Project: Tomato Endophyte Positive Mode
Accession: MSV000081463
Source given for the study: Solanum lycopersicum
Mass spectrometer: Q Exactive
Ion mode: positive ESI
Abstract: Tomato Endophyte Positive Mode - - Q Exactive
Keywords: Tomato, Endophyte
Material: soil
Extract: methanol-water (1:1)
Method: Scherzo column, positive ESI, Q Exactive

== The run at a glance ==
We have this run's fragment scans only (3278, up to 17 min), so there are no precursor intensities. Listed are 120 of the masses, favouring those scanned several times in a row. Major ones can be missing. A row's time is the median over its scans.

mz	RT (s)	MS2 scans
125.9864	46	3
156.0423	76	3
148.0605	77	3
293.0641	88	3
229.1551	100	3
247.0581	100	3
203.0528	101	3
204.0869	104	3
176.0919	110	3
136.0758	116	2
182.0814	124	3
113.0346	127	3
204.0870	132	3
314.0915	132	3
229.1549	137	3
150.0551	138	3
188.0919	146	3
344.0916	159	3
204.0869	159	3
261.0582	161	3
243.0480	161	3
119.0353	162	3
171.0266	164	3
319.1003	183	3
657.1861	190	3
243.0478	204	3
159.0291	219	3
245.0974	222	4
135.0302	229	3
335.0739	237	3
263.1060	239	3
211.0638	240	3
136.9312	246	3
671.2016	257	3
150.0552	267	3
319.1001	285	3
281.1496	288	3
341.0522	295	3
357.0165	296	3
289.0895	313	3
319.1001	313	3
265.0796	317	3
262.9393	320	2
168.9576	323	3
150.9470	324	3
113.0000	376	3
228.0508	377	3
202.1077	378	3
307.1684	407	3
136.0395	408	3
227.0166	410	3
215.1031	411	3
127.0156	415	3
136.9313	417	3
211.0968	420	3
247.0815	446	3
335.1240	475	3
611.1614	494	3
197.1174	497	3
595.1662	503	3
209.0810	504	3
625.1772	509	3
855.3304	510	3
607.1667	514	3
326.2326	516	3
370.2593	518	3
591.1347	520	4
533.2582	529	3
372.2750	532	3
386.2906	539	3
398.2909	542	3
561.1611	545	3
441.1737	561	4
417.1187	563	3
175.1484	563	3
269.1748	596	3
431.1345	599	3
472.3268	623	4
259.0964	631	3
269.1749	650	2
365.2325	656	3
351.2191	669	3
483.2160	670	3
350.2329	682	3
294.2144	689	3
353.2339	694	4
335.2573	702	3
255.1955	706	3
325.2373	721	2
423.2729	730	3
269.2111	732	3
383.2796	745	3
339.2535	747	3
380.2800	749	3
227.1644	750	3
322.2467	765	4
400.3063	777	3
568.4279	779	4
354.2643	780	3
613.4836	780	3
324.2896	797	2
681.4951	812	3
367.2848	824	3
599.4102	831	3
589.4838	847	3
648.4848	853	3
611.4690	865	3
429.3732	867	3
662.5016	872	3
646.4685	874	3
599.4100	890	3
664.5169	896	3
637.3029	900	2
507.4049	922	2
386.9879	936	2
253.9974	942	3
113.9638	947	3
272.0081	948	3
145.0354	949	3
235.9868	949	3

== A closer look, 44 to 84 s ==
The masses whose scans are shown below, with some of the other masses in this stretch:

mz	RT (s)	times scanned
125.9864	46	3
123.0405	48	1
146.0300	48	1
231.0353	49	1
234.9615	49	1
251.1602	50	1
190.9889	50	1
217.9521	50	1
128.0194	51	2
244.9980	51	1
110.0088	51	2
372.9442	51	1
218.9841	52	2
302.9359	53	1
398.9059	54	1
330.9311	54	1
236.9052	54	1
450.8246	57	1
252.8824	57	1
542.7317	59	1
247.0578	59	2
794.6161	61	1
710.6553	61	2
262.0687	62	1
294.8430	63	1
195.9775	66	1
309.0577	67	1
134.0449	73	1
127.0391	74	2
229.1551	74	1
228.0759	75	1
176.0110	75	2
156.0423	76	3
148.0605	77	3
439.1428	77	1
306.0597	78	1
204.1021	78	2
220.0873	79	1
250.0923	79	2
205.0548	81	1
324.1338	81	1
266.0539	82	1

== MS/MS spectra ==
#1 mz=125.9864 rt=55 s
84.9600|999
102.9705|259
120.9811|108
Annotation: Likely calcium adduct ion: CaC3H4NO2+. (p = 0.65)

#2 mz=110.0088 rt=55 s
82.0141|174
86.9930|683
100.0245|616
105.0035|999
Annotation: Likely magnesium adduct ion: MgC3H4NO2+. (p = 0.96)

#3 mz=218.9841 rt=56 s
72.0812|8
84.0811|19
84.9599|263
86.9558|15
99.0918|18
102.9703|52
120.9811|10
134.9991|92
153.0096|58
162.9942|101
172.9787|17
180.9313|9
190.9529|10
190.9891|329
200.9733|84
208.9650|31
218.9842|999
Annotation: Likely calcium adduct ion: CaC8H5NO4+. (p = 0.67)

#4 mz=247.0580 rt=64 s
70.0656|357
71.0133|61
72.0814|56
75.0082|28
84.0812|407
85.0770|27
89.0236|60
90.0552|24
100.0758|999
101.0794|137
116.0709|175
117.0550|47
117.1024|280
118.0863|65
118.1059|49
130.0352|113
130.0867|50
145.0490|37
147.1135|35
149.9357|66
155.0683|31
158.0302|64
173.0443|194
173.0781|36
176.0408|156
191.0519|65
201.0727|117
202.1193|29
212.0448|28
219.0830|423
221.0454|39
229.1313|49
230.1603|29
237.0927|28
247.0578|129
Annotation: By mass alone: 118.0863 C5H12NO2+, 116.0709 C5H10NO2+, 100.0758 C5H10NO+, 89.0236 C3H5O3+, 84.0812 C5H10N+, 72.0814 C4H10N+, 71.0133 C3H3O2+, 70.0656 C4H8N+. Often a marker: 84.0812 (lysine or pipecolate immonium), 70.0656 (proline immonium); isomers are possible.

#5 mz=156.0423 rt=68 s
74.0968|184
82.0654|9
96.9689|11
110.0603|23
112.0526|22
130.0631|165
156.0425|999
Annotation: Ion formula probably C5H11KNO2+. Another ion of the same compound would help confirm this.

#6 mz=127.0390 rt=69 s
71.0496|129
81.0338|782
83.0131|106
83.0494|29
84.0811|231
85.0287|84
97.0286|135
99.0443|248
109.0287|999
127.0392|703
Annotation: Precursor loses H2O to 109.0287, CO to 99.0443, CH2O to 97.0286, CH2O2 to 81.0338. By mass alone: 109.0287 C6H5O2+, 99.0443 C5H7O2+, 97.0286 C5H5O2+, 85.0287 C4H5O2+, 83.0131 C4H3O2+, 81.0338 C5H5O+, 71.0496 C4H7O+.

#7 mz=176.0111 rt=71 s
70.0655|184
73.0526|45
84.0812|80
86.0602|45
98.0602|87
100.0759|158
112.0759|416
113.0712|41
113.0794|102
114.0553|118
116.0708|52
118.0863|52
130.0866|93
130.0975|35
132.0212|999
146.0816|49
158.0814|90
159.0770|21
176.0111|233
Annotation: Ion formula probably C7H7KNO2+. Another ion of the same compound would help confirm this. (p = 0.54).
Peak formulas, by exact mass: m/z 176.0111 C7H7KNO2+ precursor | m/z 132.0212 C6H7KN+ (CO2 lost)

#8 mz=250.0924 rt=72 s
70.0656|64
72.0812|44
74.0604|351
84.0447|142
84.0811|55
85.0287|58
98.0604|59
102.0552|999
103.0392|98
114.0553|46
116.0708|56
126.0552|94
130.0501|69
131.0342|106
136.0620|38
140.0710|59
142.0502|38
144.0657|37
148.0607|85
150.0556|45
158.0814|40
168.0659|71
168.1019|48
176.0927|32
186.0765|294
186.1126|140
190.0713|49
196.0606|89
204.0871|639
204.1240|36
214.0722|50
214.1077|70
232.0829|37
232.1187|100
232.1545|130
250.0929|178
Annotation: Likely CC(O)C(NC(CCC(=O)O)C(=O)O)C(=O)O or a close isomer (C9H15NO7, [M+H]+). (p = 0.74). Likely class: Carboxylic acids and derivatives.
Peak formulas, by exact mass: m/z 250.0929 C9H16NO7+ precursor | m/z 214.0722 C9H12NO5+ (2 H2O lost) | m/z 204.0871 C8H14NO5+ (CH2O2 lost) | m/z 196.0606 C9H10NO4+ (3 H2O lost) | m/z 190.0713 C7H12NO5+ (C2H4O2 lost) | m/z 186.0765 C8H12NO4+ (CH2O2 + H2O lost) | m/z 168.0659 C8H10NO3+ | m/z 150.0556 C8H8NO2+ | m/z 148.0607 C5H10NO4+ | m/z 140.0710 C7H10NO2+ | m/z 131.0342 C5H7O4+ | m/z 130.0501 C5H8NO3+ | m/z 126.0552 C6H8NO2+ | m/z 116.0708 C5H10NO2+ | m/z 114.0553 C5H8NO2+ | m/z 103.0392 C4H7O3+ | m/z 102.0552 C4H8NO2+ | m/z 98.0604 C5H8NO+ | m/z 85.0287 C4H5O2+ | m/z 84.0811 C5H10N+ | m/z 84.0447 C4H6NO+ | m/z 74.0604 C3H8NO+ | m/z 72.0812 C4H10N+ | m/z 70.0656 C4H8N+
Possible structures for C9H15NO7 [M+H]+ (probability): CC(O)C(NC(CCC(=O)O)C(=O)O)C(=O)O: 35% | not listed: 65%

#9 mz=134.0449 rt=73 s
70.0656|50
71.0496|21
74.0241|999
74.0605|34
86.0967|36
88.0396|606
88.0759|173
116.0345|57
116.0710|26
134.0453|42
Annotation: [M+H]+ of Aspartic acid (C4H7NO4); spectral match. NC(CC(=O)O)C(=O)O. Belongs to Carboxylic acids and derivatives.
Peak formulas, by exact mass: m/z 134.0453 C4H8NO4+ precursor | m/z 116.0345 C4H6NO3+ (H2O lost) | m/z 88.0396 C3H6NO2+ (CH2O2 lost) | m/z 74.0241 C2H4NO2+ (C2H4O2 lost)

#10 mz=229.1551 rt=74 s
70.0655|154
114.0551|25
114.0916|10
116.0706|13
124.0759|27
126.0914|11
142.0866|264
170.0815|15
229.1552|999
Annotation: Tentatively Tmap, CC(C(=O)N1CCCC1C(=O)[O-])[N+](C)(C)C (C11H21N2O3, [M]+). (p = 0.69). Likely class: Carboxylic acids and derivatives.
Peak formulas, by exact mass: m/z 229.1552 C11H21N2O3+ precursor | m/z 170.0815 C8H12NO3+ (C3H9N lost) | m/z 142.0866 C7H12NO2+ (C4H9NO lost) | m/z 126.0914 C7H12NO+ | m/z 124.0759 C7H10NO+ | m/z 116.0706 C5H10NO2+ | m/z 114.0551 C5H8NO2+ | m/z 70.0655 C4H8N+
Possible structures for C11H20N2O3 [M]+ (probability): Tmap, CC(C(=O)N1CCCC1C(=O)[O-])[N+](C)(C)C: 69% | not listed: 31%

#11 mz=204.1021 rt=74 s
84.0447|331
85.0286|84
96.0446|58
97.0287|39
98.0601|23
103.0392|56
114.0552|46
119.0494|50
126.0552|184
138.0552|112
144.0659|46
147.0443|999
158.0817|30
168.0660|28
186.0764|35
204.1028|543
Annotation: Likely formula C12H13NO2 ([M+H]+, ion C12H14NO2+). A better scan would help confirm this. (p = 0.82).
Peak formulas, by exact mass: m/z 204.1028 C12H14NO2+ precursor | m/z 147.0443 C9H7O2+ (C3H7N lost) | m/z 138.0552 C7H8NO2+ (C5H6 lost) | m/z 126.0552 C6H8NO2+ (C6H6 lost) | m/z 119.0494 C8H7O+ (C4H7NO lost) | m/z 114.0552 C5H8NO2+ (C7H6 lost) | m/z 96.0446 C5H6NO+ | m/z 85.0286 C4H5O2+ | m/z 84.0447 C4H6NO+
Possible structures (probability): N-cyclopropyl-3-(4-hydroxyphenyl)prop-2-enamide, O=C(C=Cc1ccc(O)cc1)NC1CC1 as [M+H]+: 47% | 3-(4-hydroxyphenyl)-N-[(2R)-2-hydroxypropyl]prop-2-enamide, CC(O)CNC(=O)C=Cc1ccc(O)cc1 as [M+H-H2O]+: 7% | not listed: 46%

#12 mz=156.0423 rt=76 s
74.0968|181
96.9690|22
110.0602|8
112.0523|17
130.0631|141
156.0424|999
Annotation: Precursor loses C3H9N to 96.9690.

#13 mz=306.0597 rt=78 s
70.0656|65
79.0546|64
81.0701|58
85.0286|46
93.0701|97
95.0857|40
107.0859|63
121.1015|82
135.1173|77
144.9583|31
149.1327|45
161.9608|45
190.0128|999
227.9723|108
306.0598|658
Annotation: By mass alone: 93.0701 C7H9+, 81.0701 C6H9+, 79.0546 C6H7+, 70.0656 C4H8N+.

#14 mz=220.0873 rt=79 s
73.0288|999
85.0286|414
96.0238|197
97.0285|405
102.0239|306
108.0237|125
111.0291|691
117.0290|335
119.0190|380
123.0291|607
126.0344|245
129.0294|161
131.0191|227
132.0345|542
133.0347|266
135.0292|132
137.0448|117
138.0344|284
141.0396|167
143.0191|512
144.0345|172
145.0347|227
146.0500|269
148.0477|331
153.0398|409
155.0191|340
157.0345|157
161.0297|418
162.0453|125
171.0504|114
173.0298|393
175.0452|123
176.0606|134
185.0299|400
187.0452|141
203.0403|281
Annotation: Not annotated.

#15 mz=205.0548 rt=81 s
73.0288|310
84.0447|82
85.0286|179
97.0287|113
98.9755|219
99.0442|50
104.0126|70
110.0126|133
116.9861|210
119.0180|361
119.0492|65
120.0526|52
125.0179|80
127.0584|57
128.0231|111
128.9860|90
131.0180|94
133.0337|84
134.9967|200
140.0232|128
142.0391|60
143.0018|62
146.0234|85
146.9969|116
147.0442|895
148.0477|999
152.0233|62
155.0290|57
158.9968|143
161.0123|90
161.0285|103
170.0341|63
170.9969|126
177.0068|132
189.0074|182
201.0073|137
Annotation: By mass alone: 99.0442 C5H7O2+, 97.0287 C5H5O2+, 85.0286 C4H5O2+, 73.0288 C3H5O2+.

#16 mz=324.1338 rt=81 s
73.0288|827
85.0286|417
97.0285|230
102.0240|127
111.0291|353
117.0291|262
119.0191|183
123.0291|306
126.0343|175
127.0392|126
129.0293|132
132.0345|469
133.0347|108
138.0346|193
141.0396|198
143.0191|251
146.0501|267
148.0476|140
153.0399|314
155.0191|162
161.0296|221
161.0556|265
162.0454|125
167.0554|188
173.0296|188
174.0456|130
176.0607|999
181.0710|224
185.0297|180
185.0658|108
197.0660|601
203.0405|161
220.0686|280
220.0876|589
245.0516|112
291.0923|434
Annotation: By mass alone: 127.0392 C6H7O3+, 97.0285 C5H5O2+, 85.0286 C4H5O2+, 73.0288 C3H5O2+.

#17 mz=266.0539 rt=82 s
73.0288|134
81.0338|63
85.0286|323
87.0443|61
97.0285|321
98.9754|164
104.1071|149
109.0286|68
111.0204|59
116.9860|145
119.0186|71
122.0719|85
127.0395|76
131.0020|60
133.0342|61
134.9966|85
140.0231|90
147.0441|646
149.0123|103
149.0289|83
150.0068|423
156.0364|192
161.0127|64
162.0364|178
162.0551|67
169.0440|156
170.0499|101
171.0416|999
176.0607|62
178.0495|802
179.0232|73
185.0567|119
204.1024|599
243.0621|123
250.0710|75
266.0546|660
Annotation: By mass alone: 127.0395 C6H7O3+, 109.0286 C6H5O2+, 97.0285 C5H5O2+, 87.0443 C4H7O2+, 85.0286 C4H5O2+, 81.0338 C5H5O+, 73.0288 C3H5O2+.

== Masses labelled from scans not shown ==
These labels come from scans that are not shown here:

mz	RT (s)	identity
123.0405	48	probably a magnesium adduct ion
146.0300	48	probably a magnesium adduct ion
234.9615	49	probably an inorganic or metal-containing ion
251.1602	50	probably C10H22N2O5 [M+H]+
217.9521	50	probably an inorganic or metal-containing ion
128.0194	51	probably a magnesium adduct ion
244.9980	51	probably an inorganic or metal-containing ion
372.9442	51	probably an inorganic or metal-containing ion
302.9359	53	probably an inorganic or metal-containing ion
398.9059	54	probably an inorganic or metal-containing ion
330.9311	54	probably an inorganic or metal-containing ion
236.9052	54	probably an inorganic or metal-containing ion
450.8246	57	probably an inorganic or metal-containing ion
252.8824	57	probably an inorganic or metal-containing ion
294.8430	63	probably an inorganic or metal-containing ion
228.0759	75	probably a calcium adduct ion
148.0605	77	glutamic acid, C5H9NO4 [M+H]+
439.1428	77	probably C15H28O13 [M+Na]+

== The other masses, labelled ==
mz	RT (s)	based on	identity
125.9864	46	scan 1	probably a calcium adduct ion
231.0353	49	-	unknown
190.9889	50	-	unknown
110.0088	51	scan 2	probably a magnesium adduct ion
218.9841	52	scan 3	probably a calcium adduct ion
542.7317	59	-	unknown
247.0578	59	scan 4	unknown
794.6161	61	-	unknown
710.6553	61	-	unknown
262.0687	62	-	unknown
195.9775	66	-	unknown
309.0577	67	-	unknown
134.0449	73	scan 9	putatively Aspartic acid, C4H7NO4 [M+H]+
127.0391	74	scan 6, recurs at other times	unknown (perhaps background, or a peak's tail)
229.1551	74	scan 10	tentatively Tmap, C11H21N2O3 [M]+
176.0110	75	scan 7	tentatively C7H7KNO2+
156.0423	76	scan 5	tentatively C5H11KNO2+
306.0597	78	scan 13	unknown
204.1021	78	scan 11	probably C12H13NO2 [M+H]+
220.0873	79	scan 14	unknown
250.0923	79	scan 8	likely CC(O)C(NC(CCC(=O)O)C(=O)O)C(=O)O or an isomer, C9H15NO7 [M+H]+
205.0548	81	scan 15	unknown
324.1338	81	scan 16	unknown
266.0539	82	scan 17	unknown